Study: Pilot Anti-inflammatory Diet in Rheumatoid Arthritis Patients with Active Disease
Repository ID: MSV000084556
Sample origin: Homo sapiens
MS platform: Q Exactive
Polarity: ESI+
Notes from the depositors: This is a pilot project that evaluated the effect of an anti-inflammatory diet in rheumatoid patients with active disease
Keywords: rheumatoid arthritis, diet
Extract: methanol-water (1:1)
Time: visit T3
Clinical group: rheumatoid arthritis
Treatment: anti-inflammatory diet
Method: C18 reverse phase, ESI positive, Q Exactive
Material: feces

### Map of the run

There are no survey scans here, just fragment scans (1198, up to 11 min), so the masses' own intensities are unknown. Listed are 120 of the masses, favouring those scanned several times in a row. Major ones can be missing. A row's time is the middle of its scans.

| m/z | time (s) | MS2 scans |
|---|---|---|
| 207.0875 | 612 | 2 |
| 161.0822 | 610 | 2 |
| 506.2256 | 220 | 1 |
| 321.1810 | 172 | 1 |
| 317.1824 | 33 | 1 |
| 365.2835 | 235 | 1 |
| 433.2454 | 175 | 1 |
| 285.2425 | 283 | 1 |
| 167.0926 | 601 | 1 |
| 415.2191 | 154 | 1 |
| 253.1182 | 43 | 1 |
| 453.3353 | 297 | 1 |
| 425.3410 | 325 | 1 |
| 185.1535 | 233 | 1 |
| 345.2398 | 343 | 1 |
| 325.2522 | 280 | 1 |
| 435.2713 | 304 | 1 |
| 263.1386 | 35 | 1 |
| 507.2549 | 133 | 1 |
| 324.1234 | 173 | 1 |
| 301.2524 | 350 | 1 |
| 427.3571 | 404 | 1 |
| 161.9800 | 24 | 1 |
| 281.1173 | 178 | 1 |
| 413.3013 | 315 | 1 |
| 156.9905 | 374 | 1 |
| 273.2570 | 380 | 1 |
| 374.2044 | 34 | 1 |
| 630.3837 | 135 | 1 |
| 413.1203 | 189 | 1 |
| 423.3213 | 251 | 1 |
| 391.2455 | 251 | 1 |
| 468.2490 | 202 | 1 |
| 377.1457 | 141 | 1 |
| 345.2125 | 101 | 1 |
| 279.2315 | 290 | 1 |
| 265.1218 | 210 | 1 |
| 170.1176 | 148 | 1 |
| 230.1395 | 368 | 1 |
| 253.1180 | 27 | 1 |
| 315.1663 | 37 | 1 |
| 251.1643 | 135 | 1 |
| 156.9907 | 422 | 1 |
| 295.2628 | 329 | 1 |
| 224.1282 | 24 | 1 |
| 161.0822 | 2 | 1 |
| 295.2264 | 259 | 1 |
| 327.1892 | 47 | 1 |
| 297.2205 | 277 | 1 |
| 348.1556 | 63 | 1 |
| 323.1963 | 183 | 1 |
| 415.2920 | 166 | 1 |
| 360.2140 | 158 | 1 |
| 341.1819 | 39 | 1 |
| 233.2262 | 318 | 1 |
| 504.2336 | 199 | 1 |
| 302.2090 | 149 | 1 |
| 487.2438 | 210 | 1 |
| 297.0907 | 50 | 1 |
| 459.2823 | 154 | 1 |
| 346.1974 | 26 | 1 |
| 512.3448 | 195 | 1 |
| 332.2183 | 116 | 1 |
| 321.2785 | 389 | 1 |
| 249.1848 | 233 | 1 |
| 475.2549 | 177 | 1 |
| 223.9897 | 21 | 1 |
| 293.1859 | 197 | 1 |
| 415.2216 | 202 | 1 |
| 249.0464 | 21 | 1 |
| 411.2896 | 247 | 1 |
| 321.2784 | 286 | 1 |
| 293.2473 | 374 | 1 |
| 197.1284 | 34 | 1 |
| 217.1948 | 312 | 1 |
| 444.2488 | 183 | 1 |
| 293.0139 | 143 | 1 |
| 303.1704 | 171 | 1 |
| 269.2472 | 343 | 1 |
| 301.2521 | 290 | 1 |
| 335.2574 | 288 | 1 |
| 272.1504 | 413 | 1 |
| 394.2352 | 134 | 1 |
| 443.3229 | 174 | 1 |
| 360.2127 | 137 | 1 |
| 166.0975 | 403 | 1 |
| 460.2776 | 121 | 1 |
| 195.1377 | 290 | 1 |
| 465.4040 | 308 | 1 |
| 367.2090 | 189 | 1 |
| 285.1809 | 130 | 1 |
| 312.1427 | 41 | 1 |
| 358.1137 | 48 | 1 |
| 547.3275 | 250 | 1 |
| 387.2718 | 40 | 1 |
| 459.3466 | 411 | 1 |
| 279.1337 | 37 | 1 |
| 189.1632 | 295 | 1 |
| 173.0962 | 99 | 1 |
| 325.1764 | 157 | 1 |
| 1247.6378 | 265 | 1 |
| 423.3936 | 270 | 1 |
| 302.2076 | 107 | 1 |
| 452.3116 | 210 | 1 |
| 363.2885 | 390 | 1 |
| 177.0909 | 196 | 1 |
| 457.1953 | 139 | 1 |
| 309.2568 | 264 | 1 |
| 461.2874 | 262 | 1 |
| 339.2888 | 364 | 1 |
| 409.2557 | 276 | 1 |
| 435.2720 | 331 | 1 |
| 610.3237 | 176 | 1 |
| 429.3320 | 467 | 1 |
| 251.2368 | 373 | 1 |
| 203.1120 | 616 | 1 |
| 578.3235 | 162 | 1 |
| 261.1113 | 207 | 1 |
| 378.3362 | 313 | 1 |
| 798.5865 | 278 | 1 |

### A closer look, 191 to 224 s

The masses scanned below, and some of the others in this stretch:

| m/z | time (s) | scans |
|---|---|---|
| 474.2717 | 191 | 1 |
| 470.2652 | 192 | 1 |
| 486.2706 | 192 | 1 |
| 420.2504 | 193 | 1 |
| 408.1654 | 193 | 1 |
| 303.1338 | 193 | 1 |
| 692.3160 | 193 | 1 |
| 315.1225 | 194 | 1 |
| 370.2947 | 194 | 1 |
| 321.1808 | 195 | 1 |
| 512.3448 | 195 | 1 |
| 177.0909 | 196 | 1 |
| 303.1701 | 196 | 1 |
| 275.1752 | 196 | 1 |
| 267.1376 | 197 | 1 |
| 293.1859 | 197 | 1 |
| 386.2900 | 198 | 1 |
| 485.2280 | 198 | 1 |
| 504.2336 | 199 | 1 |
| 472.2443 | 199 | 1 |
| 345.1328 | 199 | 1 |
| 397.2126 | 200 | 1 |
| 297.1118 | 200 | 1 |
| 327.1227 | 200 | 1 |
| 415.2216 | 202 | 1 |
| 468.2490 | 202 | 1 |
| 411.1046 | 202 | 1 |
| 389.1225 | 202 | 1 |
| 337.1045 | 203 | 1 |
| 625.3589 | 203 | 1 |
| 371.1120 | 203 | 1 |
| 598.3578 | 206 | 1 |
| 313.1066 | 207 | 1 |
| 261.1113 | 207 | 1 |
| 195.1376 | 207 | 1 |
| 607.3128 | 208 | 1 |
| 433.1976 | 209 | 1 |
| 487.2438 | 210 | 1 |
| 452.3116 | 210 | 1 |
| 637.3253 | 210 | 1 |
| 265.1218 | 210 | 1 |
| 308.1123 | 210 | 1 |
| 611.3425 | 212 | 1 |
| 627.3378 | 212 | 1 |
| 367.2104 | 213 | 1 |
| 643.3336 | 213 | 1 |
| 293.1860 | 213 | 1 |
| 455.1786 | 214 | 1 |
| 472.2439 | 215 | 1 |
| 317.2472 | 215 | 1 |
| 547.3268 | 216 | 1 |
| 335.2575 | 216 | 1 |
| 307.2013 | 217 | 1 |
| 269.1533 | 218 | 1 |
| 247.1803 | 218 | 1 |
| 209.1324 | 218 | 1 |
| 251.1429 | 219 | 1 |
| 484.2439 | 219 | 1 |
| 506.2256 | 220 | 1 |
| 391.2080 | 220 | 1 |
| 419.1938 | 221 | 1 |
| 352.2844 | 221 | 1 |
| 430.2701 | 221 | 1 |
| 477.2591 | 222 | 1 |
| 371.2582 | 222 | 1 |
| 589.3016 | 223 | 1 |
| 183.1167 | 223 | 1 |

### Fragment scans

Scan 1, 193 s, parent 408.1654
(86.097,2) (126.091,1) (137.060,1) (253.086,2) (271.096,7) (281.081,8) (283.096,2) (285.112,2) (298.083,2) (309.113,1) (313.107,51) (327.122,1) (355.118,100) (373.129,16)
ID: Ion C20H26NO8+, likely [M+NH4]+ of C20H22O8; structure open. Confidence 0.98.
Ranked candidates for C20H22O8 [M+NH4]+:
- COc1cc(CCC(=O)O)cc(-c2cc(CCC(=O)O)cc(OC)c2O)c1O (0.19)
- other (0.81)
Annotated peaks:
- 373.129 C20H21O7+ loss of H2O + NH3
- 355.118 C20H19O6+ loss of 2 H2O + NH3
- 313.107 C18H17O5+
- 281.081 C17H13O4+
- 271.096 C16H15O4+

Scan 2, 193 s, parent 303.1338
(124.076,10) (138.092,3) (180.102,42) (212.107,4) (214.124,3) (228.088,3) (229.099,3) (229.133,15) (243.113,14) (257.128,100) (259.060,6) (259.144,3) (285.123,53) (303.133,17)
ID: Ion C16H19N2O4+, likely [M+H]+ of C16H18N2O4; structure open. Confidence 0.92.
Ranked candidates for C16H18N2O4 [M+H]+:
- C=CC1=C(C)C(=CC2=C(C)C(CCC(=O)O)C(=O)N2)NC1=O (0.17)
- other (0.83)
Annotated peaks:
- 303.133 C16H19N2O4+ (precursor)
- 285.123 C16H17N2O3+ loss of H2O
- 257.128 C15H17N2O2+ loss of CH2O2
- 243.113 C14H15N2O2+ loss of C2H4O2
- 229.133 C14H17N2O+ loss of C2H2O3
- 180.102 C10H14NO2+
- 124.076 C7H10NO+

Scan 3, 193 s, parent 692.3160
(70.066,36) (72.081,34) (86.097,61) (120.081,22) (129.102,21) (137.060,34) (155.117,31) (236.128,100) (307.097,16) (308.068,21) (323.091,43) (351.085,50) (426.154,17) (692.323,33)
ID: Low-mass fragments fit 129.102 C6H13N2O+, 120.081 C8H10N+, 86.097 C5H12N+, 72.081 C4H10N+, 70.066 C4H8N+.

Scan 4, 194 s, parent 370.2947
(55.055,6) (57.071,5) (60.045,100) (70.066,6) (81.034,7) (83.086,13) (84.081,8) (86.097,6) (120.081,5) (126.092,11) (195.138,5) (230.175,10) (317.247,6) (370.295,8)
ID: Ion formula C21H40NO4+; adduct and structure open. Confidence 1.00.
Annotated peaks:
- 370.295 C21H40NO4+ (precursor)
- 317.247 C21H33O2+ loss of 2 H2O + NH3
- 230.175 C12H24NO3+
- 195.138 C12H19O2+
- 126.092 C7H12NO+
- 120.081 C8H10N+
- 86.097 C5H12N+
- 84.081 C5H10N+
- 83.086 C6H11+
- 81.034 C5H5O+
- 70.066 C4H8N+
- 60.045 C2H6NO+
- 57.071 C4H9+
- 55.055 C4H7+

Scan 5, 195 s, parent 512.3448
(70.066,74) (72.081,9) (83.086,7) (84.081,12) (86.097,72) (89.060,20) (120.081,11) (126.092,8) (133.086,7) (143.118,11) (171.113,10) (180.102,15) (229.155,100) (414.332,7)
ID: Ion C25H46N5O6+, likely [M+H]+ of C25H45N5O6; structure open. Confidence 0.94.
Annotated peaks:
- 414.332 C22H44N3O4+ loss of C3H2N2O2
- 229.155 C11H21N2O3+
- 180.102 C10H14NO2+
- 171.113 C8H15N2O2+
- 143.118 C7H15N2O+
- 126.092 C7H12NO+
- 120.081 C8H10N+
- 86.097 C5H12N+
- 84.081 C5H10N+
- 83.086 C6H11+
- 72.081 C4H10N+
- 70.066 C4H8N+

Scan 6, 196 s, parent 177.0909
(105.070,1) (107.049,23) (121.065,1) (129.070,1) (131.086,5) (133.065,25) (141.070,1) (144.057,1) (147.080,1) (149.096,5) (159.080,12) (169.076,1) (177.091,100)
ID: Ion formula C11H13O2+; adduct and structure open. Confidence 1.00.
Ranked candidates for C11H14O3 [M+H-H2O]+:
- 5-(4-hydroxyphenyl) valeric acid, O=C(O)CCCCc1ccc(O)cc1 (0.13)
- 5-(3-hydroxyphenyl)pentanoic Acid, O=C(O)CCCCc1cccc(O)c1 (0.12)
- other (0.75)
Annotated peaks:
- 177.091 C11H13O2+ (precursor)
- 159.080 C11H11O+ loss of H2O
- 149.096 C10H13O+ loss of CO
- 133.065 C9H9O+ loss of C2H4O
- 131.086 C10H11+ loss of CH2O2
- 107.049 C7H7O+ loss of C4H6O

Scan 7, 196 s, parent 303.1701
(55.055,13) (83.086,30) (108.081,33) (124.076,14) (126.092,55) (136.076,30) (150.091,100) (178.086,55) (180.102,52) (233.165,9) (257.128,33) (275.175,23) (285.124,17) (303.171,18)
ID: Ion formula C17H23N2O3+; adduct and structure open. Confidence 0.99.
Annotated peaks:
- 303.171 C17H23N2O3+ (precursor)
- 275.175 C16H23N2O2+ loss of CO
- 257.128 C15H17N2O2+ loss of C2H6O
- 233.165 C14H21N2O+ loss of C3H2O2
- 180.102 C10H14NO2+
- 178.086 C10H12NO2+
- 150.091 C9H12NO+
- 136.076 C8H10NO+
- 126.092 C7H12NO+
- 124.076 C7H10NO+
- 108.081 C7H10N+
- 83.086 C6H11+
- 55.055 C4H7+

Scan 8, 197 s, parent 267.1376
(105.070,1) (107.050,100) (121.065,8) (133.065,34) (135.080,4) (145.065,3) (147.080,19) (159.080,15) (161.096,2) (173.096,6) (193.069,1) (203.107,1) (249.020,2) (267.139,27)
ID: Ion formula C18H19O2+; adduct and structure open. Confidence 1.00.
Annotated peaks:
- 267.139 C18H19O2+ (precursor)
- 173.096 C12H13O+ loss of C6H6O
- 159.080 C11H11O+
- 147.080 C10H11O+
- 133.065 C9H9O+
- 121.065 C8H9O+
- 107.050 C7H7O+

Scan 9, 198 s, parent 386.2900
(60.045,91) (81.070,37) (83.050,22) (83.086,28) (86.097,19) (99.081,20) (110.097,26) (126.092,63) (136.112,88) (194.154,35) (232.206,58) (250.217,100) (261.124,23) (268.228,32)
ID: Ion C21H40NO5+, likely [M+H]+ of C21H39NO5; structure open. Confidence 0.94.
Annotated peaks:
- 268.228 C16H30NO2+
- 250.217 C16H28NO+
- 194.154 C12H20NO+
- 136.112 C9H14N+
- 126.092 C7H12NO+
- 110.097 C7H12N+
- 99.081 C6H11O+
- 86.097 C5H12N+
- 83.086 C6H11+
- 83.050 C5H7O+
- 81.070 C6H9+
- 60.045 C2H6NO+

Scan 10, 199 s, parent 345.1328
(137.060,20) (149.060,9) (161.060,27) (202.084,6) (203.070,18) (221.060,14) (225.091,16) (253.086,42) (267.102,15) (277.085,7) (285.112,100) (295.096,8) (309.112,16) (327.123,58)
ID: Ion C19H21O6+, likely [M+H]+ of C19H20O6; structure open. Confidence 0.75.
Annotated peaks:
- 327.123 C19H19O5+ loss of H2O
- 309.112 C19H17O4+ loss of 2 H2O
- 295.096 C18H15O4+
- 285.112 C17H17O4+ loss of C2H4O2
- 267.102 C17H15O3+ loss of C2H6O3
- 253.086 C16H13O3+ loss of C3H8O3
- 225.091 C15H13O2+
- 203.070 C12H11O3+
- 161.060 C10H9O2+
- 149.060 C9H9O2+
- 137.060 C8H9O2+

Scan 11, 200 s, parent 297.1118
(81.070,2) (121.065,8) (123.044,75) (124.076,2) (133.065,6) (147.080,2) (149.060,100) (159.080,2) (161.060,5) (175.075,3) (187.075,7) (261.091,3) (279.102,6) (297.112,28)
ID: Ion formula C18H17O4+; adduct and structure open. Confidence 1.00.
Annotated peaks:
- 297.112 C18H17O4+ (precursor)
- 279.102 C18H15O3+ loss of H2O
- 187.075 C12H11O2+
- 161.060 C10H9O2+
- 149.060 C9H9O2+
- 133.065 C9H9O+
- 123.044 C7H7O2+
- 121.065 C8H9O+

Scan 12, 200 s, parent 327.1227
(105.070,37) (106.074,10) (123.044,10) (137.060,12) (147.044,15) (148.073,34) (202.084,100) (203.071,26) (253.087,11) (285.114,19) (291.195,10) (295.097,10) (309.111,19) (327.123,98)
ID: Comes out with scan 10, and the two masses fit one molecule, C19H20O6, as [M+H]+ there and [M+H-H2O]+ here. So this ion is probably C19H19O5+.
Annotated peaks:
- 327.123 C19H19O5+ (precursor)
- 309.111 C19H17O4+ loss of H2O
- 295.097 C18H15O4+ loss of CH4O
- 285.114 C17H17O4+ loss of C2H2O
- 253.087 C16H13O3+ loss of C3H6O2
- 203.071 C12H11O3+
- 147.044 C9H7O2+
- 137.060 C8H9O2+
- 123.044 C7H7O2+
- 105.070 C8H9+

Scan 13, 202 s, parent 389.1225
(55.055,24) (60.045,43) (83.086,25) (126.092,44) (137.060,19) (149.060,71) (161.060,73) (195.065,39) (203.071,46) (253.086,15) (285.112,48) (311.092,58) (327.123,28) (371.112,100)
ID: Losses from the precursor: H2O to 371.112. Low-mass fragments fit 126.092 C7H12NO+, 83.086 C6H11+, 60.045 C2H6NO+, 55.055 C4H7+. Candidate ion formulas, none certain: C12H25N2O10S+, score 0.15.

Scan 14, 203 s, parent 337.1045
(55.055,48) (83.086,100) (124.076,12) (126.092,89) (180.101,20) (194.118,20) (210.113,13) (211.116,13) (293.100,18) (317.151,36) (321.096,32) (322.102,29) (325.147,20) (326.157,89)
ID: Ion formula C18H18NaO5+; adduct and structure open. This ion alone may not settle the call.

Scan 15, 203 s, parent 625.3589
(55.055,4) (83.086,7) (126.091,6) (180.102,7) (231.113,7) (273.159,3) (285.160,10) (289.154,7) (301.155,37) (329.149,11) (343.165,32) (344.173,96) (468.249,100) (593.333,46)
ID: Ion C34H49N4O7+, likely [M+H]+ of C34H48N4O7; structure open. Confidence 0.98.
Annotated peaks:
- 593.333 C33H45N4O6+ loss of CH4O
- 468.249 C26H34N3O5+
- 344.173 C19H24N2O4+•
- 343.165 C19H23N2O4+
- 329.149 C18H21N2O4+
- 301.155 C17H21N2O3+
- 289.154 C16H21N2O3+
- 285.160 C17H21N2O2+
- 231.113 C13H15N2O2+
- 180.102 C10H14NO2+
- 126.091 C7H12NO+
- 83.086 C6H11+

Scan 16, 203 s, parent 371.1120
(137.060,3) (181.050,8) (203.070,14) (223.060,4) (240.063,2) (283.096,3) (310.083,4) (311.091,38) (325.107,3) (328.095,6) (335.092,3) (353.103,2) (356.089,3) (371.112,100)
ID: Ion formula C20H19O7+; adduct and structure open. Confidence 0.99.
Annotated peaks:
- 371.112 C20H19O7+ (precursor)
- 353.103 C20H17O6+ loss of H2O
- 335.092 C20H15O5+ loss of 2 H2O
- 328.095 C18H16O6+•
- 325.107 C19H17O5+ loss of CH2O2
- 311.091 C18H15O5+ loss of C2H4O2
- 310.083 C18H14O5+•
- 283.096 C17H15O4+ loss of C3H4O3
- 223.060 C11H11O5+
- 203.070 C12H11O3+
- 181.050 C9H9O4+
- 137.060 C8H9O2+

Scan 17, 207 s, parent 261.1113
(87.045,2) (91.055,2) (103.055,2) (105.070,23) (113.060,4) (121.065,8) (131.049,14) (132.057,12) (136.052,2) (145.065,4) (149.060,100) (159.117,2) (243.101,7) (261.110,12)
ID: Ion formula C15H17O4+; adduct and structure open. Confidence 1.00. Class: Prenol lipids.
Annotated peaks:
- 261.110 C15H17O4+ (precursor)
- 243.101 C15H15O3+ loss of H2O
- 149.060 C9H9O2+
- 145.065 C10H9O+
- 132.057 C9H8O+•
- 131.049 C9H7O+
- 121.065 C8H9O+
- 113.060 C6H9O2+
- 105.070 C8H9+

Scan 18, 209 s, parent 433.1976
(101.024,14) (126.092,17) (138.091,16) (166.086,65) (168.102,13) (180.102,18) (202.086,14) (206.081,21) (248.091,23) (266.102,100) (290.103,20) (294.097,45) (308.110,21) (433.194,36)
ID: Ion formula C22H29N2O7+; adduct and structure open. Confidence 0.98.
Annotated peaks:
- 433.194 C22H29N2O7+ (precursor)
- 294.097 C14H16NO6+
- 290.103 C15H16NO5+
- 266.102 C13H16NO5+
- 248.091 C13H14NO4+
- 206.081 C11H12NO3+
- 202.086 C12H12NO2+
- 180.102 C10H14NO2+
- 168.102 C9H14NO2+
- 166.086 C9H12NO2+
- 138.091 C8H12NO+
- 126.092 C7H12NO+
- 101.024 C4H5O3+

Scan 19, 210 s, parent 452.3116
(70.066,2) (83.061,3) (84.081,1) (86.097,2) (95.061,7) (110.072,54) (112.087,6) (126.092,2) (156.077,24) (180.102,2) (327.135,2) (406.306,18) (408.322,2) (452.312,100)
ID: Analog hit: FA 14:1 amide of histidine | [M+H]+ | delta +88.0524 | +C4H8O2. Formula C24H41N3O5, [M+H]+. The formula is firmer than the structure.
Annotated peaks:
- 452.312 C24H42N3O5+ (precursor)
- 406.306 C23H40N3O3+ loss of CH2O2
- 156.077 C6H10N3O2+
- 110.072 C5H8N3+
- 95.061 C5H7N2+
- 83.061 C4H7N2+

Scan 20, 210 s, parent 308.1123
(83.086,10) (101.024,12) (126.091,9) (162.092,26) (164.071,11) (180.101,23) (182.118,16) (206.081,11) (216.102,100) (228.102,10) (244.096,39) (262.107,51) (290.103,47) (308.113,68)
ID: Ion formula C15H18NO6+; adduct and structure open. Confidence 0.98.
Annotated peaks:
- 308.113 C15H18NO6+ (precursor)
- 290.103 C15H16NO5+ loss of H2O
- 262.107 C14H16NO4+ loss of CH2O2
- 244.096 C14H14NO3+ loss of CH2O2 + H2O
- 228.102 C14H14NO2+ loss of CH4O4
- 216.102 C13H14NO2+ loss of C2H4O4
- 206.081 C11H12NO3+
- 180.101 C10H14NO2+
- 164.071 C9H10NO2+
- 162.092 C10H12NO+
- 126.091 C7H12NO+
- 101.024 C4H5O3+
- 83.086 C6H11+

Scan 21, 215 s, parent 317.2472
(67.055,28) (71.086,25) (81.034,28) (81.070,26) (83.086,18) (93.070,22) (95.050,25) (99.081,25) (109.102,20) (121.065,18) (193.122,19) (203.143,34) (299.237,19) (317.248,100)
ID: Ion formula C21H33O2+; adduct and structure open. Confidence 0.99.
Annotated peaks:
- 317.248 C21H33O2+ (precursor)
- 299.237 C21H31O+ loss of H2O
- 203.143 C14H19O+
- 193.122 C12H17O2+
- 121.065 C8H9O+
- 109.102 C8H13+
- 99.081 C6H11O+
- 95.050 C6H7O+
- 93.070 C7H9+
- 83.086 C6H11+
- 81.070 C6H9+
- 81.034 C5H5O+
- 71.086 C5H11+
- 67.055 C5H7+

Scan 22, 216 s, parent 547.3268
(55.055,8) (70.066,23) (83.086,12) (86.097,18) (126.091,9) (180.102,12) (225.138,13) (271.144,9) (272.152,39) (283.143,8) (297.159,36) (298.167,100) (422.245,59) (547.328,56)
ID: Low-mass fragments fit 86.097 C5H12N+, 83.086 C6H11+, 70.066 C4H8N+, 55.055 C4H7+.

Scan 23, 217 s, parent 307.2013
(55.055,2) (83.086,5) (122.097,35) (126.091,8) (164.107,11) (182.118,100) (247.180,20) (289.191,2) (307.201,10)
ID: Tentative composition C17H27N2O3+. Confidence 0.51.
Annotated peaks:
- 307.201 C17H27N2O3+ (precursor)
- 247.180 C15H23N2O+ loss of C2H4O2
- 182.118 C10H16NO2+
- 164.107 C10H14NO+
- 126.091 C7H12NO+
- 122.097 C8H12N+
- 83.086 C6H11+

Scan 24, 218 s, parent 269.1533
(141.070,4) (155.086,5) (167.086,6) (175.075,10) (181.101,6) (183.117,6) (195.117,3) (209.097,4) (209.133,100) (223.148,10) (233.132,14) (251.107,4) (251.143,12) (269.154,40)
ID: Ion formula C18H21O2+; adduct and structure open. Confidence 0.98.
Annotated peaks:
- 269.154 C18H21O2+ (precursor)
- 251.143 C18H19O+ loss of H2O
- 233.132 C18H17+ loss of 2 H2O
- 223.148 C17H19+ loss of CH2O2
- 209.133 C16H17+ loss of C2H4O2
- 209.097 C15H13O+ loss of C3H8O
- 183.117 C14H15+ loss of C4H6O2
- 181.101 C14H13+ loss of C4H8O2
- 175.075 C11H11O2+ loss of C7H10
- 167.086 C13H11+
- 155.086 C12H11+
- 141.070 C11H9+

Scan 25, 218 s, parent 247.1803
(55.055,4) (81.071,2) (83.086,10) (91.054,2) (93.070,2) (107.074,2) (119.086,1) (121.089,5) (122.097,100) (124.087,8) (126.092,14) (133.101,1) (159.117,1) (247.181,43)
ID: Ion formula C15H23N2O+; adduct and structure open. Confidence 0.98.
Annotated peaks:
- 247.181 C15H23N2O+ (precursor)
- 126.092 C7H12NO+
- 122.097 C8H12N+
- 83.086 C6H11+
- 55.055 C4H7+

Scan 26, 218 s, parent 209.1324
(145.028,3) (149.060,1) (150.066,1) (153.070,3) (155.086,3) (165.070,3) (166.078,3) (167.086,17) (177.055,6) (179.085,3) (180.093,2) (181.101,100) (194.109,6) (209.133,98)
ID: Ion formula C16H17+; adduct and structure open. Confidence 0.99.
Annotated peaks:
- 209.133 C16H17+ (precursor)
- 181.101 C14H13+ loss of C2H4
- 167.086 C13H11+ loss of C3H6

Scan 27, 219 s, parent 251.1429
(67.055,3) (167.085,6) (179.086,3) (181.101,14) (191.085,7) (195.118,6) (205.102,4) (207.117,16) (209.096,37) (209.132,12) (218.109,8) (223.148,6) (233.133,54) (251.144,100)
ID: Ion formula C18H19O+; adduct and structure open. Confidence 0.99.
Annotated peaks:
- 251.144 C18H19O+ (precursor)
- 233.133 C18H17+ loss of H2O
- 223.148 C17H19+ loss of CO
- 218.109 C17H14+•
- 209.132 C16H17+ loss of C2H2O
- 209.096 C15H13O+ loss of C3H6
- 207.117 C16H15+ loss of C2H4O
- 205.102 C16H13+ loss of C2H6O
- 195.118 C15H15+ loss of C3H4O
- 191.085 C15H11+ loss of C3H8O
- 181.101 C14H13+ loss of C4H6O
- 179.086 C14H11+ loss of C4H8O
- 167.085 C13H11+ loss of C5H8O
- 67.055 C5H7+

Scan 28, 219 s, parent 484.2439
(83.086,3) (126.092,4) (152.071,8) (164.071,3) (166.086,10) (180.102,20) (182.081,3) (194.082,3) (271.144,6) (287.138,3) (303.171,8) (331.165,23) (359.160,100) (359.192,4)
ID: Ion C26H34N3O6+, likely [M+H]+ of C26H33N3O6; structure open. Confidence 0.92. Class: Tetrapyrroles and derivatives.
Annotated peaks:
- 359.160 C19H23N2O5+
- 331.165 C18H23N2O4+
- 303.171 C17H23N2O3+
- 271.144 C16H19N2O2+
- 180.102 C10H14NO2+
- 166.086 C9H12NO2+
- 152.071 C8H10NO2+
- 126.092 C7H12NO+

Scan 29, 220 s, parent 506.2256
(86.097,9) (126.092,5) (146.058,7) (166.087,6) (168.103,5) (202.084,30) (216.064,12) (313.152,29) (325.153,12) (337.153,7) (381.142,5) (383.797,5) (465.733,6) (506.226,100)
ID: Elutes with scan 28, and the two masses fit one molecule, C26H33N3O6, as [M+H]+ there and [M+Na]+ here. The ion is then C26H33N3NaO6+.
Annotated peaks:
- 506.226 C26H33N3NaO6+ (precursor)
- 381.142 C19H22N2NaO5+
- 337.153 C18H22N2NaO3+
- 325.153 C17H22N2NaO3+
- 313.152 C16H22N2NaO3+
- 216.064 C10H11NNaO3+
- 202.084 C10H13NNaO2+
- 168.103 C9H14NO2+
- 166.087 C9H12NO2+
- 146.058 C7H9NNaO+
- 126.092 C7H12NO+
- 86.097 C5H12N+

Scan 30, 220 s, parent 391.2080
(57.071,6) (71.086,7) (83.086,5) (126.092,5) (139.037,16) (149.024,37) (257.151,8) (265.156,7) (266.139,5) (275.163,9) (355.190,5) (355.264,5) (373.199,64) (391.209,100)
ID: Ion C20H32NaO6+, likely [M+Na]+ of C20H32O6; structure open. Confidence 0.95.
Annotated peaks:
- 391.209 C20H32NaO6+ (precursor)
- 373.199 C20H30NaO5+ loss of H2O
- 275.163 C15H24NaO3+
- 257.151 C15H22NaO2+
- 149.024 C8H5O3+
- 139.037 C5H8NaO3+
- 83.086 C6H11+
- 71.086 C5H11+
- 57.071 C4H9+

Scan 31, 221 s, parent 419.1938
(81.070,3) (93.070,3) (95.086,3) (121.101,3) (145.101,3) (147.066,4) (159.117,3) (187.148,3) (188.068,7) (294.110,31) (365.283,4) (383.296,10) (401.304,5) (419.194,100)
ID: Low-mass fragments fit 159.117 C12H15+, 145.101 C11H13+, 121.101 C9H13+, 95.086 C7H11+, 93.070 C7H9+, 81.070 C6H9+.

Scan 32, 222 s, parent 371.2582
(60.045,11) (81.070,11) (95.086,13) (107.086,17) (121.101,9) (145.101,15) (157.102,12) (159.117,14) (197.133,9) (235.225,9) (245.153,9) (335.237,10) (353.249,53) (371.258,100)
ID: Ion C24H35O3+, likely [M+H-2H2O]+ of C24H38O5; structure open. Confidence 0.82.
Ranked candidates for C24H38O5 [M+H-2H2O]+:
- CC(CCC(=O)O)C1CCC2C3C(=CC(O)C12C)C1(C)CCC(O)CC1CC3O (0.18)
- other (0.82)
Annotated peaks:
- 371.258 C24H35O3+ (precursor)
- 353.249 C24H33O2+ loss of H2O
- 335.237 C24H31O+ loss of 2 H2O
- 245.153 C16H21O2+
- 197.133 C15H17+
- 159.117 C12H15+
- 157.102 C12H13+
- 145.101 C11H13+
- 121.101 C9H13+
- 107.086 C8H11+
- 95.086 C7H11+
- 81.070 C6H9+

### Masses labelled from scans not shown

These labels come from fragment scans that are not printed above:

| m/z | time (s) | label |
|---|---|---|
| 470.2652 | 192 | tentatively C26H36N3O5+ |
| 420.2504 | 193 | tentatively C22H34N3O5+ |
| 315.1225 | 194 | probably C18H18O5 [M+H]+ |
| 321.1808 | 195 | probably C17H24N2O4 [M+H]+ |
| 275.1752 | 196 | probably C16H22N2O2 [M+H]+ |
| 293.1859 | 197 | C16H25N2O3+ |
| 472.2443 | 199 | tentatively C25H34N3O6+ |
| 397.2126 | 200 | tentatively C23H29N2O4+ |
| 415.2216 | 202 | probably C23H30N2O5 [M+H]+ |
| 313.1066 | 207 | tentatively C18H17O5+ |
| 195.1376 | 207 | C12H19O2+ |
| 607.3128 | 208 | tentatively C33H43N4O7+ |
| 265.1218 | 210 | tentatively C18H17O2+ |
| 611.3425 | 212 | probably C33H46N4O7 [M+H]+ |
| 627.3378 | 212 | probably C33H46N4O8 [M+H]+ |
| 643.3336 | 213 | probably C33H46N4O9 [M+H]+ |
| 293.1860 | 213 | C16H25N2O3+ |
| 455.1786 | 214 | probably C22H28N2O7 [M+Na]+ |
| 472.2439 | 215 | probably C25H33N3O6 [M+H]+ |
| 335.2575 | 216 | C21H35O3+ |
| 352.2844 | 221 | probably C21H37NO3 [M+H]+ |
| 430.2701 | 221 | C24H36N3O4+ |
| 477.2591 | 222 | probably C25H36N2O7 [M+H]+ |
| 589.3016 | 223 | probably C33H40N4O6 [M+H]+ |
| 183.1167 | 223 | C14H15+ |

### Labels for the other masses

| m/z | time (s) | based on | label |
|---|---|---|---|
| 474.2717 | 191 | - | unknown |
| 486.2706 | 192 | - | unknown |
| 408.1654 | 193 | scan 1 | probably C20H22O8 [M+NH4]+ |
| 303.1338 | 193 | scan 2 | probably C16H18N2O4 [M+H]+ |
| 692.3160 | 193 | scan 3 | unknown |
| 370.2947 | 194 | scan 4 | C21H40NO4+ |
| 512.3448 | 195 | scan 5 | probably C25H45N5O6 [M+H]+ |
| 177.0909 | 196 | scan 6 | C11H13O2+ |
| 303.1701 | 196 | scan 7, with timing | probably [M+H-H2O]+ of the molecule that gives 321.1808 (C17H24N2O4) |
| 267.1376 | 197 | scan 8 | C18H19O2+ |
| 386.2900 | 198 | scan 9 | probably C21H39NO5 [M+H]+ |
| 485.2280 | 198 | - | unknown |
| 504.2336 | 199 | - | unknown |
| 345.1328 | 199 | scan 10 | probably C19H20O6 [M+H]+ |
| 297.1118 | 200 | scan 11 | C18H17O4+ |
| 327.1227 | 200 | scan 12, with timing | probably [M+H-H2O]+ of the molecule that gives 345.1328 (C19H20O6) |
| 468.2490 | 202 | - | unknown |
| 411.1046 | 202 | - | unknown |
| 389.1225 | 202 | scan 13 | unknown |
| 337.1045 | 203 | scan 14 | probably C18H18NaO5+ |
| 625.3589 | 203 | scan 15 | probably C34H48N4O7 [M+H]+ |
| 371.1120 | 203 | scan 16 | C20H19O7+ |
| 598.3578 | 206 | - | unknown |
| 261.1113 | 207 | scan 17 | C15H17O4+ |
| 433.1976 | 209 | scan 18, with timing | probably [M+H]+ of the molecule that gives 455.1786 (C22H28N2O7) |
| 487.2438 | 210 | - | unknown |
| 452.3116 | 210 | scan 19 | probably C24H41N3O5 [M+H]+ |
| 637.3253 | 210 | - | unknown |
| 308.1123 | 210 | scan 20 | C15H18NO6+ |
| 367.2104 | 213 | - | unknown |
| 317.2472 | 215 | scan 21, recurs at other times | C21H33O2+ (perhaps background, or a peak's tail) |
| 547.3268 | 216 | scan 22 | unknown |
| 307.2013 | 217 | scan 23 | tentatively C17H27N2O3+ |
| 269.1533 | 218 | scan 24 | C18H21O2+ |
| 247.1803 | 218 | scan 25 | C15H23N2O+ |
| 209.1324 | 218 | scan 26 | C16H17+ |
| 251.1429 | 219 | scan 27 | C18H19O+ |
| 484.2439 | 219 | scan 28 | probably C26H33N3O6 [M+H]+ |
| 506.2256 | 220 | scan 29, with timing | probably [M+Na]+ of the molecule that gives 484.2439 (C26H33N3O6) |
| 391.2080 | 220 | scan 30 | probably C20H32O6 [M+Na]+ |
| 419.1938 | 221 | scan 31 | unknown |
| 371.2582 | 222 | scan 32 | probably C24H38O5 [M+H-2H2O]+ |

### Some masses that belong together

- At 195 s, 2 masses probably come from one molecule, C17H24N2O4: 321.1808 [M+H]+ and 303.1701 [M+H-H2O]+.
- At 199 s, 2 masses probably come from one molecule, C19H20O6: 345.1328 [M+H]+ and 327.1227 [M+H-H2O]+.
- At 214 s, 2 masses probably come from one molecule, C22H28N2O7: 455.1786 [M+Na]+ and 433.1976 [M+H]+.
- At 219 s, 2 masses probably come from one molecule, C26H33N3O6: 484.2439 [M+H]+ and 506.2256 [M+Na]+.